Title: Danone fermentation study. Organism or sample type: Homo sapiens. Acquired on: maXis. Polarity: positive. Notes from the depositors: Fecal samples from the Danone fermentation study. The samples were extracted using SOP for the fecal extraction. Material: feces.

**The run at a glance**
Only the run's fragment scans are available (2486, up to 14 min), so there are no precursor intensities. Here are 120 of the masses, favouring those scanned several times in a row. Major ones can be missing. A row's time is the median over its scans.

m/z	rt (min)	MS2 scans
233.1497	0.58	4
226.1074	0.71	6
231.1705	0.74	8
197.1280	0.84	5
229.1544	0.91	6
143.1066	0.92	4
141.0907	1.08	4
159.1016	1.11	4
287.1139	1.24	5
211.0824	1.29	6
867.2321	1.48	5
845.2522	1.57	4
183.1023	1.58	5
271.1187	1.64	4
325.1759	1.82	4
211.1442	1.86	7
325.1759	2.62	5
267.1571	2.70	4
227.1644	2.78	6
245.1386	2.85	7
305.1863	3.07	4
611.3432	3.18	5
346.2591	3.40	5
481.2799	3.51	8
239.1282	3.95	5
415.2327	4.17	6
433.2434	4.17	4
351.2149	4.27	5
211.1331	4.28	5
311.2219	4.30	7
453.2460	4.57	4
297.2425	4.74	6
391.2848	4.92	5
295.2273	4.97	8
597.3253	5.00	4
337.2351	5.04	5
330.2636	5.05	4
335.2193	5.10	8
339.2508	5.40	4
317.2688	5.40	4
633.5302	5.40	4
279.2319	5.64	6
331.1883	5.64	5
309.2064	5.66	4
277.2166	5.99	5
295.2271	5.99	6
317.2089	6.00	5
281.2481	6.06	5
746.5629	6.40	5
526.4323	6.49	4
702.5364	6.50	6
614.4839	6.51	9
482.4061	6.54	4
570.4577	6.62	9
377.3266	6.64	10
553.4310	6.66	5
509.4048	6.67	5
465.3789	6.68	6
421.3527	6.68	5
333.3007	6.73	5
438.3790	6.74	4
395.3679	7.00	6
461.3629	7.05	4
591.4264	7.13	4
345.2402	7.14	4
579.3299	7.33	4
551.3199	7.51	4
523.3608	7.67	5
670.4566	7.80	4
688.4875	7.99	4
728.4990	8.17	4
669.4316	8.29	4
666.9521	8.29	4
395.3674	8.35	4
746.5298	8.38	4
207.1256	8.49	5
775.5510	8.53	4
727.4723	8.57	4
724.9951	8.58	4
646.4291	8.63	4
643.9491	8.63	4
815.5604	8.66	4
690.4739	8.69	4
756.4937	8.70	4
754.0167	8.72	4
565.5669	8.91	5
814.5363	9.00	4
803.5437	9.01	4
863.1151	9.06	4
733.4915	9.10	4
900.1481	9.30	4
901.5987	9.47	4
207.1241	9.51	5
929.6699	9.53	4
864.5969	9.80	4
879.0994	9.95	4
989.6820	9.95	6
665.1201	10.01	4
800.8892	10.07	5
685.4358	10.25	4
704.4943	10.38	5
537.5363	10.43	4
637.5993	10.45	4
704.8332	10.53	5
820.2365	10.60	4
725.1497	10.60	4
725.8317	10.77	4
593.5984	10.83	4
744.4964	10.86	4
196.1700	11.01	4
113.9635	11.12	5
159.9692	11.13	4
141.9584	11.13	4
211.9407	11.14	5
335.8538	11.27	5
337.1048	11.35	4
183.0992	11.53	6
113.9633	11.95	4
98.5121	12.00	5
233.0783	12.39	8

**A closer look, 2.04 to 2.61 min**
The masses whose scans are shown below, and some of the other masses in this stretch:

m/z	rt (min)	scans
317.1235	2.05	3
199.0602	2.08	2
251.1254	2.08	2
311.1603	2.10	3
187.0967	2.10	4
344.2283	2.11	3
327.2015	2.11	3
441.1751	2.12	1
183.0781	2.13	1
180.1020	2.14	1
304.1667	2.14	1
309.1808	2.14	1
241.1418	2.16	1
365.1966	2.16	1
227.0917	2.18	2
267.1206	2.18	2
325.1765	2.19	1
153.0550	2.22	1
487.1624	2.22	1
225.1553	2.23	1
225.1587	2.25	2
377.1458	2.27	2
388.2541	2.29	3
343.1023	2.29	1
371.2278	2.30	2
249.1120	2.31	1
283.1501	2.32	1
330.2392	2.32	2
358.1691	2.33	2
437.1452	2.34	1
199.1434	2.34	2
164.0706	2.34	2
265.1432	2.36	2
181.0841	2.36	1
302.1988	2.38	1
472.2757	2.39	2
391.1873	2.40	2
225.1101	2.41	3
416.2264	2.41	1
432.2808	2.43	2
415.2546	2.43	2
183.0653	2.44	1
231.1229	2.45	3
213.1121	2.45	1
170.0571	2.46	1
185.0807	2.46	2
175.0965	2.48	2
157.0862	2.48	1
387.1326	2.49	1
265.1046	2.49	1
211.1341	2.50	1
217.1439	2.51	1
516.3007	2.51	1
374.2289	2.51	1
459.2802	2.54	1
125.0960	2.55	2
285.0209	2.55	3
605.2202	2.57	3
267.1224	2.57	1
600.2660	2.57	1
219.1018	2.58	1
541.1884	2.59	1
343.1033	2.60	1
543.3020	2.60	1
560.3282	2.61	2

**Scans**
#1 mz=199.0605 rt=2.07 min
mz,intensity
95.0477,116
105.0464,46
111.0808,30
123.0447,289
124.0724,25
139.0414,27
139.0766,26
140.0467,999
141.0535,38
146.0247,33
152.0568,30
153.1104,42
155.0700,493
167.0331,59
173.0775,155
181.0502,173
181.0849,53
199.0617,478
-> Likely Syringic acid, COc1cc(C(=O)O)cc(OC)c1O (C9H10O5, [M+H]+). Estimated probability 0.79. Class: Benzene and substituted derivatives.
Structure candidates for C9H10O5 [M+H]+, most likely first: Syringic acid, COc1cc(C(=O)O)cc(OC)c1O (0.79) | something else (0.21)
Assigned peaks: 123.0447: C7H7O2+ (loss of C2H4O3) | 140.0467: C7H8O3+• | 155.0700: C8H11O3+ (loss of CO2) | 167.0331: C8H7O4+ (loss of CH4O) | 181.0502: C9H9O4+ (loss of H2O) | 199.0617: C9H11O5+ precursor

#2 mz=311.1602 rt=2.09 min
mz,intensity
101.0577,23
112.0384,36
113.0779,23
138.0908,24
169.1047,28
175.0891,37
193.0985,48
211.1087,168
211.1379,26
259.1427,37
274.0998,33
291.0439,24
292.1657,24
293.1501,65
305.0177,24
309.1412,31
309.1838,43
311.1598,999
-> Mass differences fit H2O to 293.1501. Formula candidates: C15H23N2O5+ 0.66. If right, neutral C15H22N2O5, [M+H]+. If C15H23N2O5+: fragment formulas: 293.1501 C15H21N2O4+, 211.1087 C10H15N2O3+, 138.0908 C8H12NO+, 112.0384 C5H6NO2+.

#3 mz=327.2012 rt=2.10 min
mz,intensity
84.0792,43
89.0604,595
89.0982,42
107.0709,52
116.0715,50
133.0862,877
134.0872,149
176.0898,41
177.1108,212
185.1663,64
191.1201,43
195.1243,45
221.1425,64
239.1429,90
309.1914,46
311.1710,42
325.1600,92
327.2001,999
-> [M+H]+ of C14H30O8; best candidate, uncertain: heptaethylene glycol, OCCOCCOCCOCCOCCOCCOCCO. Estimated probability 0.54. Class: Organooxygen compounds. A better scan would help confirm this.
Structure candidates for C14H30O8 [M+H]+, most likely first: heptaethylene glycol, OCCOCCOCCOCCOCCOCCOCCO (0.54) | something else (0.46)
Assigned peaks: 89.0604: C4H9O2+ | 107.0709: C4H11O3+ | 133.0862: C6H13O3+ (loss of C8H18O5) | 309.1914: C14H29O7+ (loss of H2O) | 311.1710: C13H27O8+ (loss of CH4) | 327.2001: C14H31O8+ precursor

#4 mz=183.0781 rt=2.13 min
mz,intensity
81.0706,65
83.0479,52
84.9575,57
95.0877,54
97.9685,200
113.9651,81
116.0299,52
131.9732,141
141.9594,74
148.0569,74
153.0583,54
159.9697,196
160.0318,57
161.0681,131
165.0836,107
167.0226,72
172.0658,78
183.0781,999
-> Best ion formula, uncertain: C6H16O4P+. The call may need more than this one scan.

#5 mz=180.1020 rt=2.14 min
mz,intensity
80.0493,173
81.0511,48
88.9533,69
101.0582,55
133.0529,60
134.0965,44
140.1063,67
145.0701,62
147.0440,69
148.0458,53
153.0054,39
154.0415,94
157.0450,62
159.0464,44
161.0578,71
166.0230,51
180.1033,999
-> Likely formula C10H13NO2 ([M+H]+, ion C10H14NO2+).

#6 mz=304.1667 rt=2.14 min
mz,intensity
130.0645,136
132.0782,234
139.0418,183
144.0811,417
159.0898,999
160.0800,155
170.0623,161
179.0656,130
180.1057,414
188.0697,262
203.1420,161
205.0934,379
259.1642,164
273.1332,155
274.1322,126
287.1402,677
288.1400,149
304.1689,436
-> Best ion formula, uncertain: C16H22N3O3+. Estimated probability 0.58. Class: Carboxylic acids and derivatives.
Structure candidates for C16H21N3O3 [M+H]+, most likely first: tryptophylvaline, CC(C)C(NC(=O)C(N)Cc1c[nH]c2ccccc12)C(=O)O (0.21) | 2-(2-aminopentanoylamino)-3-(1H-indol-3-yl)propanoic acid, CCCC(N)C(=O)NC(Cc1c[nH]c2ccccc12)C(=O)O (0.06) | CCCC(NC(=O)C(N)Cc1c[nH]c2ccccc12)C(=O)O (in silico) (0.04) | Val-trp, CC(C)C(N)C(=O)NC(Cc1c[nH]c2ccccc12)C(=O)O (0.03) | something else (0.66)
Assigned peaks: 130.0645: C9H8N+ (loss of C7H14N2O3) | 144.0811: C10H10N+ (loss of C6H12N2O3) | 188.0697: C11H10NO2+ (loss of C5H12N2O) | 203.1420: C14H19O+ (loss of C2H3N3O2) | 274.1322: C15H18N2O3+• | 287.1402: C16H19N2O3+ (loss of NH3) | 304.1689: C16H22N3O3+ precursor

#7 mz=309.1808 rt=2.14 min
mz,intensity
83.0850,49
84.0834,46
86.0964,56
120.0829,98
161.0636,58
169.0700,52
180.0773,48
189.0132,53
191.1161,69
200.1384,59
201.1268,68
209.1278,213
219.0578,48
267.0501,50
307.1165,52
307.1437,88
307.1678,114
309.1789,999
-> Best ion formula, uncertain: C16H25N2O4+.

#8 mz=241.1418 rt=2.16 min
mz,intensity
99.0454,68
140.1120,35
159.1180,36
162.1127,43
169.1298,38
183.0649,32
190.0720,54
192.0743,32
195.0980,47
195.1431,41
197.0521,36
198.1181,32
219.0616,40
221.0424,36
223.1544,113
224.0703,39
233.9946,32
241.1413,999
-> Low-mass fragments fit 162.1127 C7H16NO3+.

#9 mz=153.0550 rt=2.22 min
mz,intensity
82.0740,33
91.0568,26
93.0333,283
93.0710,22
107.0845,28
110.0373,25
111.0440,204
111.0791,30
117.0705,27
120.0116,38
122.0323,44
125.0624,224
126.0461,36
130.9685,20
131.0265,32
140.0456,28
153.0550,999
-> Composition C8H9O3+; not identified further. A better scan would help confirm this.

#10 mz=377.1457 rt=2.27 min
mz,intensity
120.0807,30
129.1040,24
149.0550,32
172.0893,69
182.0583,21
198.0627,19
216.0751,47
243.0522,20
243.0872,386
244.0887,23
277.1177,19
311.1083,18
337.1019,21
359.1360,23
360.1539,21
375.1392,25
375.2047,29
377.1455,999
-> [M+H]+ of C17H20N4O6; best candidate, uncertain: Riboflavin, Cc1cc2nc3c(=O)[nH]c(=O)nc-3n(CC(O)C(O)C(O)CO)c2cc1C. Estimated probability 0.58. Class: Pteridines and derivatives.
Structure candidates for C17H20N4O6 [M+H]+, most likely first: Riboflavin, Cc1cc2nc3c(=O)[nH]c(=O)nc-3n(CC(O)C(O)C(O)CO)c2cc1C (0.58) | Cc1ccc2c(nc3c(=O)[nH]c(=O)nc-3n2CC(O)C(O)C(O)CO)c1C (0.08) | something else (0.34)
Assigned peaks: 120.0807: C8H10N+ | 149.0550: C4H9N2O4+ | 216.0751: C8H12N2O5+• | 277.1177: C14H17N2O4+ (loss of C3H4N2O2) | 359.1360: C17H19N4O5+ (loss of H2O) | 377.1455: C17H21N4O6+ precursor

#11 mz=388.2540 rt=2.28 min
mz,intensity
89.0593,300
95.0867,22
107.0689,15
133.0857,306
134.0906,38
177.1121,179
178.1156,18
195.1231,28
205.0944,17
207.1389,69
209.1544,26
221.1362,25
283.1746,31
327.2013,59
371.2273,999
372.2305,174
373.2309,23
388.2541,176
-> Likely Octaethylene glycol, OCCOCCOCCOCCOCCOCCOCCOCCO (C16H34O9, [M+NH4]+). Estimated probability 0.89. Class: Organooxygen compounds.
Structure candidates for C16H34O9 [M+NH4]+, most likely first: Octaethylene glycol, OCCOCCOCCOCCOCCOCCOCCOCCO (0.89) | something else (0.11)
Assigned peaks: 89.0593: C4H9O2+ (piece *CCOCCO) | 133.0857: C6H13O3+ (piece *CCOCCOCCO) | 177.1121: C8H17O4+ (piece *CCOCCOCCOCCO) | 207.1389: C13H19O2+ | 327.2013: C14H31O8+ (piece *OCCOCCOCCOCCOCCOCCOCCO) | 371.2273: C16H35O9+ (loss of NH3) | 388.2541: C16H38NO9+ precursor

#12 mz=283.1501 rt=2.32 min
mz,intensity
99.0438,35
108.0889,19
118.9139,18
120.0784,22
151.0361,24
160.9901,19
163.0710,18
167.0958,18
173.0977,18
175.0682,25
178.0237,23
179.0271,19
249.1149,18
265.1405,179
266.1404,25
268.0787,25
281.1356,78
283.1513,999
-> Mass differences fit H2O to 265.1405. Formula candidates: C10H23N2O7+ 0.62. If right, neutral C10H22N2O7, [M+H]+. If C10H23N2O7+: fragments: 265.1405 C10H21N2O6+, 163.0710 C5H11N2O4+, 99.0438 C5H7O2+.

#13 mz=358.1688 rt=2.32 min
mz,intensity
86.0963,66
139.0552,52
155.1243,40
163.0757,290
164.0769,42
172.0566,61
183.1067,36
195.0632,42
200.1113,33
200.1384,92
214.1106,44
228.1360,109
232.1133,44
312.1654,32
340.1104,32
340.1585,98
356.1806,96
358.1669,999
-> Mass differences fit H2O to 340.1585. Low-mass fragments fit 86.0963 C5H12N+. Commonly read as 86.0963 (leucine or isoleucine immonium), though other structures fit.

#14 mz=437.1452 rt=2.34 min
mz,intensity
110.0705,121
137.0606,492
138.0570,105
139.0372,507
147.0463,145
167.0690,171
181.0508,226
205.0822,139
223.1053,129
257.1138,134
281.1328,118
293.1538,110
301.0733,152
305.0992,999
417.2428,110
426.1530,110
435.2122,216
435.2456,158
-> Composition C21H25O10+; not identified further. A better scan would help confirm this. Some main peaks are unassigned, so the spectrum may be mixed.

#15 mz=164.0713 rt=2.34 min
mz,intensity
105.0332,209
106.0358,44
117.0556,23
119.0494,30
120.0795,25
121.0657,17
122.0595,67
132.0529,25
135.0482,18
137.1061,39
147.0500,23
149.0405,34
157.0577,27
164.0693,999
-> Likely formula C9H9NO2 ([M+H]+, ion C9H10NO2+). A better scan would help confirm this. Estimated probability 0.78.
Structure candidates, most likely first: Adrenalone, CNCC(=O)c1ccc(O)c(O)c1 as [M+H-H2O]+ (0.15) | N-(2-oxo-1-bicyclo[3.2.0]hepta-3,6-dienyl)acetamide, CC(=O)NC12C=CC1C=CC2=O as [M+H]+ (0.07) | 4-phenyl-1,3-oxazolidin-2-one, O=C1NC(c2ccccc2)CO1 as [M+H]+ (0.03) | something else (0.75)
Assigned peaks: 105.0332: C7H5O+ (loss of C2H5NO) | 119.0494: C8H7O+ (loss of CH3NO) | 121.0657: C8H9O+ (loss of HNCO) | 122.0595: C7H8NO+ (loss of C2H2O) | 164.0693: C9H10NO2+ precursor

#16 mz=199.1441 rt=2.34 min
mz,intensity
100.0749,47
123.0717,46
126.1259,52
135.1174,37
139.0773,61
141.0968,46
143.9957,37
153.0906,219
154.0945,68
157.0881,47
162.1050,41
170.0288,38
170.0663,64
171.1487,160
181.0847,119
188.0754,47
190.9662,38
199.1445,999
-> Best ion formula, uncertain: C10H19N2O2+.

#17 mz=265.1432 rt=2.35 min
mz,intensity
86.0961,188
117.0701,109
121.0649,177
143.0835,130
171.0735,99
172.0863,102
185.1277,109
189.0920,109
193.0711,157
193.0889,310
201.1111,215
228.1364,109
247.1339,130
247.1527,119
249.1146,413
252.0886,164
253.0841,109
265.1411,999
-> Low-mass fragments fit 172.0863 C10H10N3+, 121.0649 C8H9O+, 117.0701 C9H9+, 86.0961 C5H12N+. Commonly read as 86.0961 (leucine or isoleucine immonium), though other structures fit.

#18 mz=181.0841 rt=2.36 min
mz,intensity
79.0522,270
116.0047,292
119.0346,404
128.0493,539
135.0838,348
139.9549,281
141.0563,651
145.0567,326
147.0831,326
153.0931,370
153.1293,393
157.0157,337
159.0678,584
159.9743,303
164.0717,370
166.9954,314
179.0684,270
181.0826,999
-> Best ion formula, uncertain: C8H14NaO3+. This ion alone may not settle the call.

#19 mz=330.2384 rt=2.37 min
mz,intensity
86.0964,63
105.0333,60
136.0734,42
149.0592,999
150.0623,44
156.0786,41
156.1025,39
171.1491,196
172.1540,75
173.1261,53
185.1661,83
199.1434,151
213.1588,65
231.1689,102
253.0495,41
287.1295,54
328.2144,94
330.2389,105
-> Likely formula C16H31N3O4 ([M+H]+, ion C16H32N3O4+). A better scan would help confirm this. Estimated probability 0.93.
Structure candidates for C16H31N3O4 [M+H]+, most likely first: Val-Val-Ile, CCC(C)C(NC(=O)C(NC(=O)C(N)C(C)C)C(C)C)C(=O)O (0.06) | Val-Val-Leu, CC(C)CC(NC(=O)C(NC(=O)C(N)C(C)C)C(C)C)C(=O)O (0.05) | something else (0.89)
Assigned peaks: 86.0964: C5H12N+ | 105.0333: C7H5O+ | 149.0592: C9H9O2+ | 171.1491: C9H19N2O+ (loss of C7H13NO3) | 199.1434: C10H19N2O2+ (loss of C6H13NO2) | 213.1588: C11H21N2O2+ (loss of C5H11NO2) | 231.1689: C11H23N2O3+ (loss of C5H9NO) | 330.2389: C16H32N3O4+ precursor

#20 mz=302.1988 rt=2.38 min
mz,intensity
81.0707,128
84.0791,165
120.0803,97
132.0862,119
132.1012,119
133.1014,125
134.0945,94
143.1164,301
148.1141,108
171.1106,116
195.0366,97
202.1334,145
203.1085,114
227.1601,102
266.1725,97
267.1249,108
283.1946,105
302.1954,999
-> Low-mass fragments fit 81.0707 C6H9+.

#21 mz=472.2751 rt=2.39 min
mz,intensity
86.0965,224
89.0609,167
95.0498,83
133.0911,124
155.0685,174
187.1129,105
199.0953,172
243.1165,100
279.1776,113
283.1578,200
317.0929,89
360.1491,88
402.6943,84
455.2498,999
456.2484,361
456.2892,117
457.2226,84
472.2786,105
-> Mass differences fit NH3 to 455.2498. Low-mass fragments fit 95.0498 C6H7O+, 86.0965 C5H12N+. Commonly read as 86.0965 (leucine or isoleucine immonium), though other structures fit.

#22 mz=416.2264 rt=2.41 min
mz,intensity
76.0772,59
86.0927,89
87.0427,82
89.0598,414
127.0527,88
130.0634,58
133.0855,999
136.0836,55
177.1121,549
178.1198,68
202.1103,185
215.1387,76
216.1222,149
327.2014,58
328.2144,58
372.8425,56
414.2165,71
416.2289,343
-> Likely formula C20H33NO8 ([M+H]+, ion C20H34NO8+). A better scan would help confirm this. Estimated probability 0.87.
Assigned peaks: 89.0598: C4H9O2+ | 133.0855: C6H13O3+ | 177.1121: C8H17O4+ | 216.1222: C10H18NO4+ | 327.2014: C14H31O8+ (loss of C6H3N) | 416.2289: C20H34NO8+ precursor

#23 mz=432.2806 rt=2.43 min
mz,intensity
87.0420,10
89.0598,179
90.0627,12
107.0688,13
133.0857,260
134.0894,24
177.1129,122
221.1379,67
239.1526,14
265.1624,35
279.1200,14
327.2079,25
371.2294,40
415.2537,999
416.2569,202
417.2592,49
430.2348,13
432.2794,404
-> Likely Nonaethylene glycol, OCCOCCOCCOCCOCCOCCOCCOCCOCCO (C18H38O10, [M+NH4]+). Estimated probability 0.87. Class: Organooxygen compounds.
Structure candidates for C18H38O10 [M+NH4]+, most likely first: Nonaethylene glycol, OCCOCCOCCOCCOCCOCCOCCOCCOCCO (0.87) | something else (0.13)
Assigned peaks: 89.0598: C4H9O2+ (piece *CCOCCO) | 133.0857: C6H13O3+ (piece *CCOCCOCCO) | 177.1129: C8H17O4+ (piece *CCOCCOCCOCCO) | 221.1379: C10H21O5+ (piece *CCOCCOCCOCCOCCO) | 371.2294: C16H35O9+ (piece *OCCOCCOCCOCCOCCOCCOCCOCCO) | 415.2537: C18H39O10+ (loss of NH3) | 432.2794: C18H42NO10+ precursor

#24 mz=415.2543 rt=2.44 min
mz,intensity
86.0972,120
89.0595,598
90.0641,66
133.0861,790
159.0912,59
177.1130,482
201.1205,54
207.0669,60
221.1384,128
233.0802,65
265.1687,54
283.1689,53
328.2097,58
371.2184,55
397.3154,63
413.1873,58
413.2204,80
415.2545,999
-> Appears at about the same time as scan 23, and the two masses fit one molecule, C18H38O10, as [M+NH4]+ there and [M+H]+ here. From this scan alone: Low-mass fragments fit 159.0912 C10H11N2+, 133.0861 C6H13O3+, 89.0595 C4H9O2+, 86.0972 C5H12N+. Commonly read as 133.0861 (polyethylene glycol unit), 89.0595 (polyethylene glycol unit), 86.0972 (leucine or isoleucine immonium), though other structures fit.

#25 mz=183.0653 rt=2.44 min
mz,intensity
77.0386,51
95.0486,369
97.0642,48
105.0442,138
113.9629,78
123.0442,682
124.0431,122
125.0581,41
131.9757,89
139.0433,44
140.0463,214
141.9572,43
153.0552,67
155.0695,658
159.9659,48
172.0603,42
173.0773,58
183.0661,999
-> [M+H]+ of C9H10O4; best candidate, uncertain: Syringaldehyde, COc1cc(C=O)cc(OC)c1O. Estimated probability 0.67. Class: Phenols.
Structure candidates for C9H10O4 [M+H]+, most likely first: Syringaldehyde, COc1cc(C=O)cc(OC)c1O (0.67) | something else (0.33)
Assigned peaks: 77.0386: C6H5+ (loss of C3H6O4) | 95.0486: C6H7O+ (loss of C3H4O3) | 97.0642: C6H9O+ (loss of C3H2O3) | 123.0442: C7H7O2+ (loss of C2H4O2) | 140.0463: C7H8O3+• | 153.0552: C8H9O3+ (loss of CH2O) | 155.0695: C8H11O3+ (loss of CO) | 183.0661: C9H11O4+ precursor

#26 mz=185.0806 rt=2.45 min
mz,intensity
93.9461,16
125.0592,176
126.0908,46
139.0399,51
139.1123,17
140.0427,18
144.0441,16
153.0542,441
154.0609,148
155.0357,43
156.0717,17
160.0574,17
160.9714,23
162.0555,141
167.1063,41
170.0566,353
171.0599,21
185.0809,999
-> Likely formula C9H12O4 ([M+H]+, ion C9H13O4+). A better scan would help confirm this. Estimated probability 0.82.
Structure candidates for C9H12O4 [M+H]+, most likely first: 2,4,5-trimethoxyphenol, COc1cc(OC)c(OC)cc1O (0.09) | ubiquinol-0, COc1c(O)cc(C)c(O)c1OC (0.07) | 2,3,5-trimethoxyphenol, COc1cc(O)c(OC)c(OC)c1 (0.05) | 3,4,5-Trimethoxyphenol, COc1cc(O)cc(OC)c1OC (0.04) | something else (0.75)
Assigned peaks: 125.0592: C7H9O2+ (loss of C2H4O2) | 153.0542: C8H9O3+ (loss of CH4O) | 170.0566: C8H10O4+• | 185.0809: C9H13O4+ precursor

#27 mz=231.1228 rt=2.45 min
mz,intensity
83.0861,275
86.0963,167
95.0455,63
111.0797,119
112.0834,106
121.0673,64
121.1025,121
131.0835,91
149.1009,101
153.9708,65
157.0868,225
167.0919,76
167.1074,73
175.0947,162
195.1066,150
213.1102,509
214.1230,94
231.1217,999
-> Mass differences fit CH2O2 + H2O to 167.1074. Low-mass fragments fit 167.1074 C10H15O2+, 86.0963 C5H12N+, 83.0861 C6H11+. Commonly read as 86.0963 (leucine or isoleucine immonium), though other structures fit.

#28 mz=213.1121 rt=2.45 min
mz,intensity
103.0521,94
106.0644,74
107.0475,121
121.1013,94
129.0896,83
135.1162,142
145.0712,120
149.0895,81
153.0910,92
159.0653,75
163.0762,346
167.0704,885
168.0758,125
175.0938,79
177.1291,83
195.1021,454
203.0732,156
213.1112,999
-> Likely formula C11H16O4 ([M+H]+, ion C11H17O4+). Estimated probability 0.72.
Structure candidates for C11H16O4 [M+H]+, most likely first: 4-(3-hydroxypropyl)-2,6-dimethoxyphenol, COc1cc(CCCO)cc(OC)c1O (0.14) | 2-(2-hydroxypropyl)-4,5-dimethoxyphenol, COc1cc(O)c(CC(C)O)cc1OC (0.04) | something else (0.82)
Assigned peaks: 121.1013: C9H13+ (loss of C2H4O4) | 135.1162: C10H15+ (loss of CH2O4) | 153.0910: C9H13O2+ (loss of C2H4O2) | 159.0653: C7H11O4+ (loss of C4H6) | 163.0762: C10H11O2+ | 167.0704: C9H11O3+ (loss of C2H6O) | 195.1021: C11H15O3+ (loss of H2O) | 213.1112: C11H17O4+ precursor

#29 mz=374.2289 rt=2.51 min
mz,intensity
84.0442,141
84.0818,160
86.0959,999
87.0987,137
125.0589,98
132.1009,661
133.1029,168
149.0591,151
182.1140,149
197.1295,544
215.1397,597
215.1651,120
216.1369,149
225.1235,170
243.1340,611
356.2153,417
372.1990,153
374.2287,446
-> Likely formula C17H31N3O6 ([M+H]+, ion C17H32N3O6+). Estimated probability 0.72.
Structure candidates for C17H31N3O6 [M+H]+, most likely first: Glu-Ile-Leu, CCC(C)C(NC(=O)C(N)CCC(=O)O)C(=O)NC(CC(C)C)C(=O)O (0.12) | Ile-Glu-Ile, CCC(C)C(N)C(=O)NC(CCC(=O)O)C(=O)NC(C(=O)O)C(C)CC (0.11) | Leu-Glu-Ile, CCC(C)C(NC(=O)C(CCC(=O)O)NC(=O)C(N)CC(C)C)C(=O)O (0.10) | Leu-Glu-Leu, CC(C)CC(N)C(=O)NC(CCC(=O)O)C(=O)NC(CC(C)C)C(=O)O (0.08) | something else (0.59)
Assigned peaks: 84.0442: C4H6NO+ | 86.0959: C5H12N+ | 125.0589: C7H9O2+ | 132.1009: C6H14NO2+ | 149.0591: C9H9O2+ | 182.1140: C5H16N3O4+ (loss of C12H16O2) | 215.1397: C10H19N2O3+ (loss of C7H13NO3) | 215.1651: C12H23O3+ (loss of C5H9N3O3) | 225.1235: C11H17N2O3+ (loss of C6H15NO3) | 243.1340: C11H19N2O4+ (loss of C6H13NO2) | 374.2287: C17H32N3O6+ precursor

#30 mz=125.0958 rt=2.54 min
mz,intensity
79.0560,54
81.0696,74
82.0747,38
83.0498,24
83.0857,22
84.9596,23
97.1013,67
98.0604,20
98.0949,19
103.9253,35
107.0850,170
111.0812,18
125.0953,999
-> Composition C8H13O+; not identified further. Estimated probability 1.00.
Structure candidates for C8H12O [M+H]+, most likely first: 2,5,5-trimethylcyclopent-2-en-1-one, CC1=CCC(C)(C)C1=O (0.04) | 2,3-Dimethyl-2-cyclohexen-1-one, CC1=C(C)C(=O)CCC1 (0.04) | 3,5-dimethylhexa-2,4-dienal, CC(C)=CC(C)=CC=O (0.03) | CC1=C(C=O)C(C)CC1 (in silico) (0.03) | something else (0.86)
Assigned peaks: 81.0696: C6H9+ (loss of C2H4O) | 83.0498: C5H7O+ (loss of C3H6) | 83.0857: C6H11+ (loss of C2H2O) | 97.1013: C7H13+ (loss of CO) | 107.0850: C8H11+ (loss of H2O) | 111.0812: C7H11O+ (loss of CH2) | 125.0953: C8H13O+ precursor

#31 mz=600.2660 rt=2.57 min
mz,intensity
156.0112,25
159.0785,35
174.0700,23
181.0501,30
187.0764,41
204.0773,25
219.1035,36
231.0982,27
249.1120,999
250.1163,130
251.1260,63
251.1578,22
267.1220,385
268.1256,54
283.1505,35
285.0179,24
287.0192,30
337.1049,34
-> Tentative: Lyoniresinol 9'-glucoside (C28H38O13, [M+NH4]+), COc1cc(C2c3c(cc(OC)c(O)c3OC)CC(CO)C2COC2OC(CO)C(O)C(O)C2O)cc(OC)c1O, or a close isomer. Could also be COc1cc(C2c3c(cc(OC)c(O)c3OC)CC(COC3OC(CO)C(O)C(O)C3O)C2CO)cc(OC)c1O. Class: Lignans, neolignans and related compounds / Lignan glycosides.
Assigned peaks: 249.1120: C14H17O4+ | 267.1220: C14H19O5+

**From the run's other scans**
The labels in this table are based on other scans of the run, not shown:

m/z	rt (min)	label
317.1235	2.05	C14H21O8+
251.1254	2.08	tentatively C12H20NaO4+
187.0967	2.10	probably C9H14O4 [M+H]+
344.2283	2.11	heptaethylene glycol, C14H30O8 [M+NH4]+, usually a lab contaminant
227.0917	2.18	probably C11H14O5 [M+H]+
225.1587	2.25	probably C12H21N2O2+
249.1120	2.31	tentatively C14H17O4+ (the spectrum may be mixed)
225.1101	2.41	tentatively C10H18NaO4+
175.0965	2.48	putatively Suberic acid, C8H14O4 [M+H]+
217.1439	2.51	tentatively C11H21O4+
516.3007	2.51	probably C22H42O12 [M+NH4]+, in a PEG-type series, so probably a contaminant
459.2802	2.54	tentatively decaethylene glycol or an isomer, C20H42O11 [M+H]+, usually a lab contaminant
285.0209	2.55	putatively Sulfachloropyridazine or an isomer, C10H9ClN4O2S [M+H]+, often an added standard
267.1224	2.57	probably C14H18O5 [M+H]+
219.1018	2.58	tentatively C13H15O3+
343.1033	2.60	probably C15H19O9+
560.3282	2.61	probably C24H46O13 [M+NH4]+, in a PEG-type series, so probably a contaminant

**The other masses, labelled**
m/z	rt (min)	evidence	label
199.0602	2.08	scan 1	likely Syringic acid, C9H10O5 [M+H]+
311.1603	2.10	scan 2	unlabelled
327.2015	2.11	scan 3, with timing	probably [M+H]+ of the molecule that gives 344.2283 (heptaethylene glycol), usually a lab contaminant
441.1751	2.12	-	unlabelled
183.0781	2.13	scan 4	tentatively C6H16O4P+
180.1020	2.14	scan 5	probably C10H13NO2 [M+H]+
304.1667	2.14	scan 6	tentatively C16H22N3O3+
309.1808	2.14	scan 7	tentatively C16H25N2O4+
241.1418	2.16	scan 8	unlabelled
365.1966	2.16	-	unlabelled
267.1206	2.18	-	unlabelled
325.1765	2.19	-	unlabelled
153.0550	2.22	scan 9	probably C8H9O3+
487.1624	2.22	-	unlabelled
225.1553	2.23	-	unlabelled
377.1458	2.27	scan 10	tentatively Riboflavin, C17H20N4O6 [M+H]+
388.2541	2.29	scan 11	likely Octaethylene glycol, C16H34O9 [M+NH4]+, usually a lab contaminant
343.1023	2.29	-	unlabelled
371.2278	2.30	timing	probably [M+H]+ of the molecule that gives 388.2541 (likely Octaethylene glycol), usually a lab contaminant
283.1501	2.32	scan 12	unlabelled
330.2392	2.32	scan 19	probably C16H31N3O4 [M+H]+
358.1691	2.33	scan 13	unlabelled
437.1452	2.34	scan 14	probably C21H25O10+ (the spectrum may be mixed)
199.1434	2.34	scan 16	tentatively C10H19N2O2+
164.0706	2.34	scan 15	probably C9H9NO2 [M+H]+
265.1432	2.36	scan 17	unlabelled
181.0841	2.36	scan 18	tentatively C8H14NaO3+
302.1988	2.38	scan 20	unlabelled
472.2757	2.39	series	likely a PEG-type polymer or detergent, in a series 44.026 Da apart in neutral mass
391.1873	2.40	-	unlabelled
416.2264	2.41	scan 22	probably C20H33NO8 [M+H]+
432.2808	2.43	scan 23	likely Nonaethylene glycol, C18H38O10 [M+NH4]+, usually a lab contaminant
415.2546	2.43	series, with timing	probably [M+H]+ of the molecule that gives 432.2808 (likely Nonaethylene glycol), usually a lab contaminant
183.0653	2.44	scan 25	tentatively Syringaldehyde, C9H10O4 [M+H]+
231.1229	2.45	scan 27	unlabelled
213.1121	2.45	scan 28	probably C11H16O4 [M+H]+
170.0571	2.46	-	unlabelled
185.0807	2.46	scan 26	probably C9H12O4 [M+H]+
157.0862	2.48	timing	probably [M+H-H2O]+ of the molecule that gives 175.0965 (putatively Suberic acid)
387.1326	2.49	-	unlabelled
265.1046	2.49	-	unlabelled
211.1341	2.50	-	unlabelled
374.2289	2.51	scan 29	probably C17H31N3O6 [M+H]+
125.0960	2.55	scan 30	C8H13O+
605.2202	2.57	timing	probably [M+Na]+ of the molecule that gives 600.2660 (tentatively Lyoniresinol 9'-glucoside or an isomer)
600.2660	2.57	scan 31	tentatively Lyoniresinol 9'-glucoside or an isomer, C28H38O13 [M+NH4]+
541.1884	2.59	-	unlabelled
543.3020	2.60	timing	probably [M+H]+ of the molecule that gives 560.3282 (C24H46O13), in a PEG-type series, so probably a contaminant

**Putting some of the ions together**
- At 2.11 min, 2 masses probably come from one molecule, heptaethylene glycol (C14H30O8), usually a lab contaminant: 344.2283 [M+NH4]+ and 327.2015 [M+H]+.
- At 2.29 min, 2 masses probably come from one molecule, likely Octaethylene glycol (C16H34O9), usually a lab contaminant: 388.2541 [M+NH4]+ and 371.2278 [M+H]+.
- At 2.43 min, 2 masses probably come from one molecule, likely Nonaethylene glycol (C18H38O10), usually a lab contaminant: 432.2808 [M+NH4]+ and 415.2546 [M+H]+.
- At 2.48 min, 2 masses probably come from one molecule, putatively Suberic acid (C8H14O4): 175.0965 [M+H]+ and 157.0862 [M+H-H2O]+.
- At 2.57 min, 2 masses probably come from one molecule, tentatively Lyoniresinol 9'-glucoside or an isomer (C28H38O13): 600.2660 [M+NH4]+ and 605.2202 [M+Na]+.
- At 2.61 min, 2 masses probably come from one molecule, C24H46O13, in a PEG-type series, so probably a contaminant: 560.3282 [M+NH4]+ and 543.3020 [M+H]+.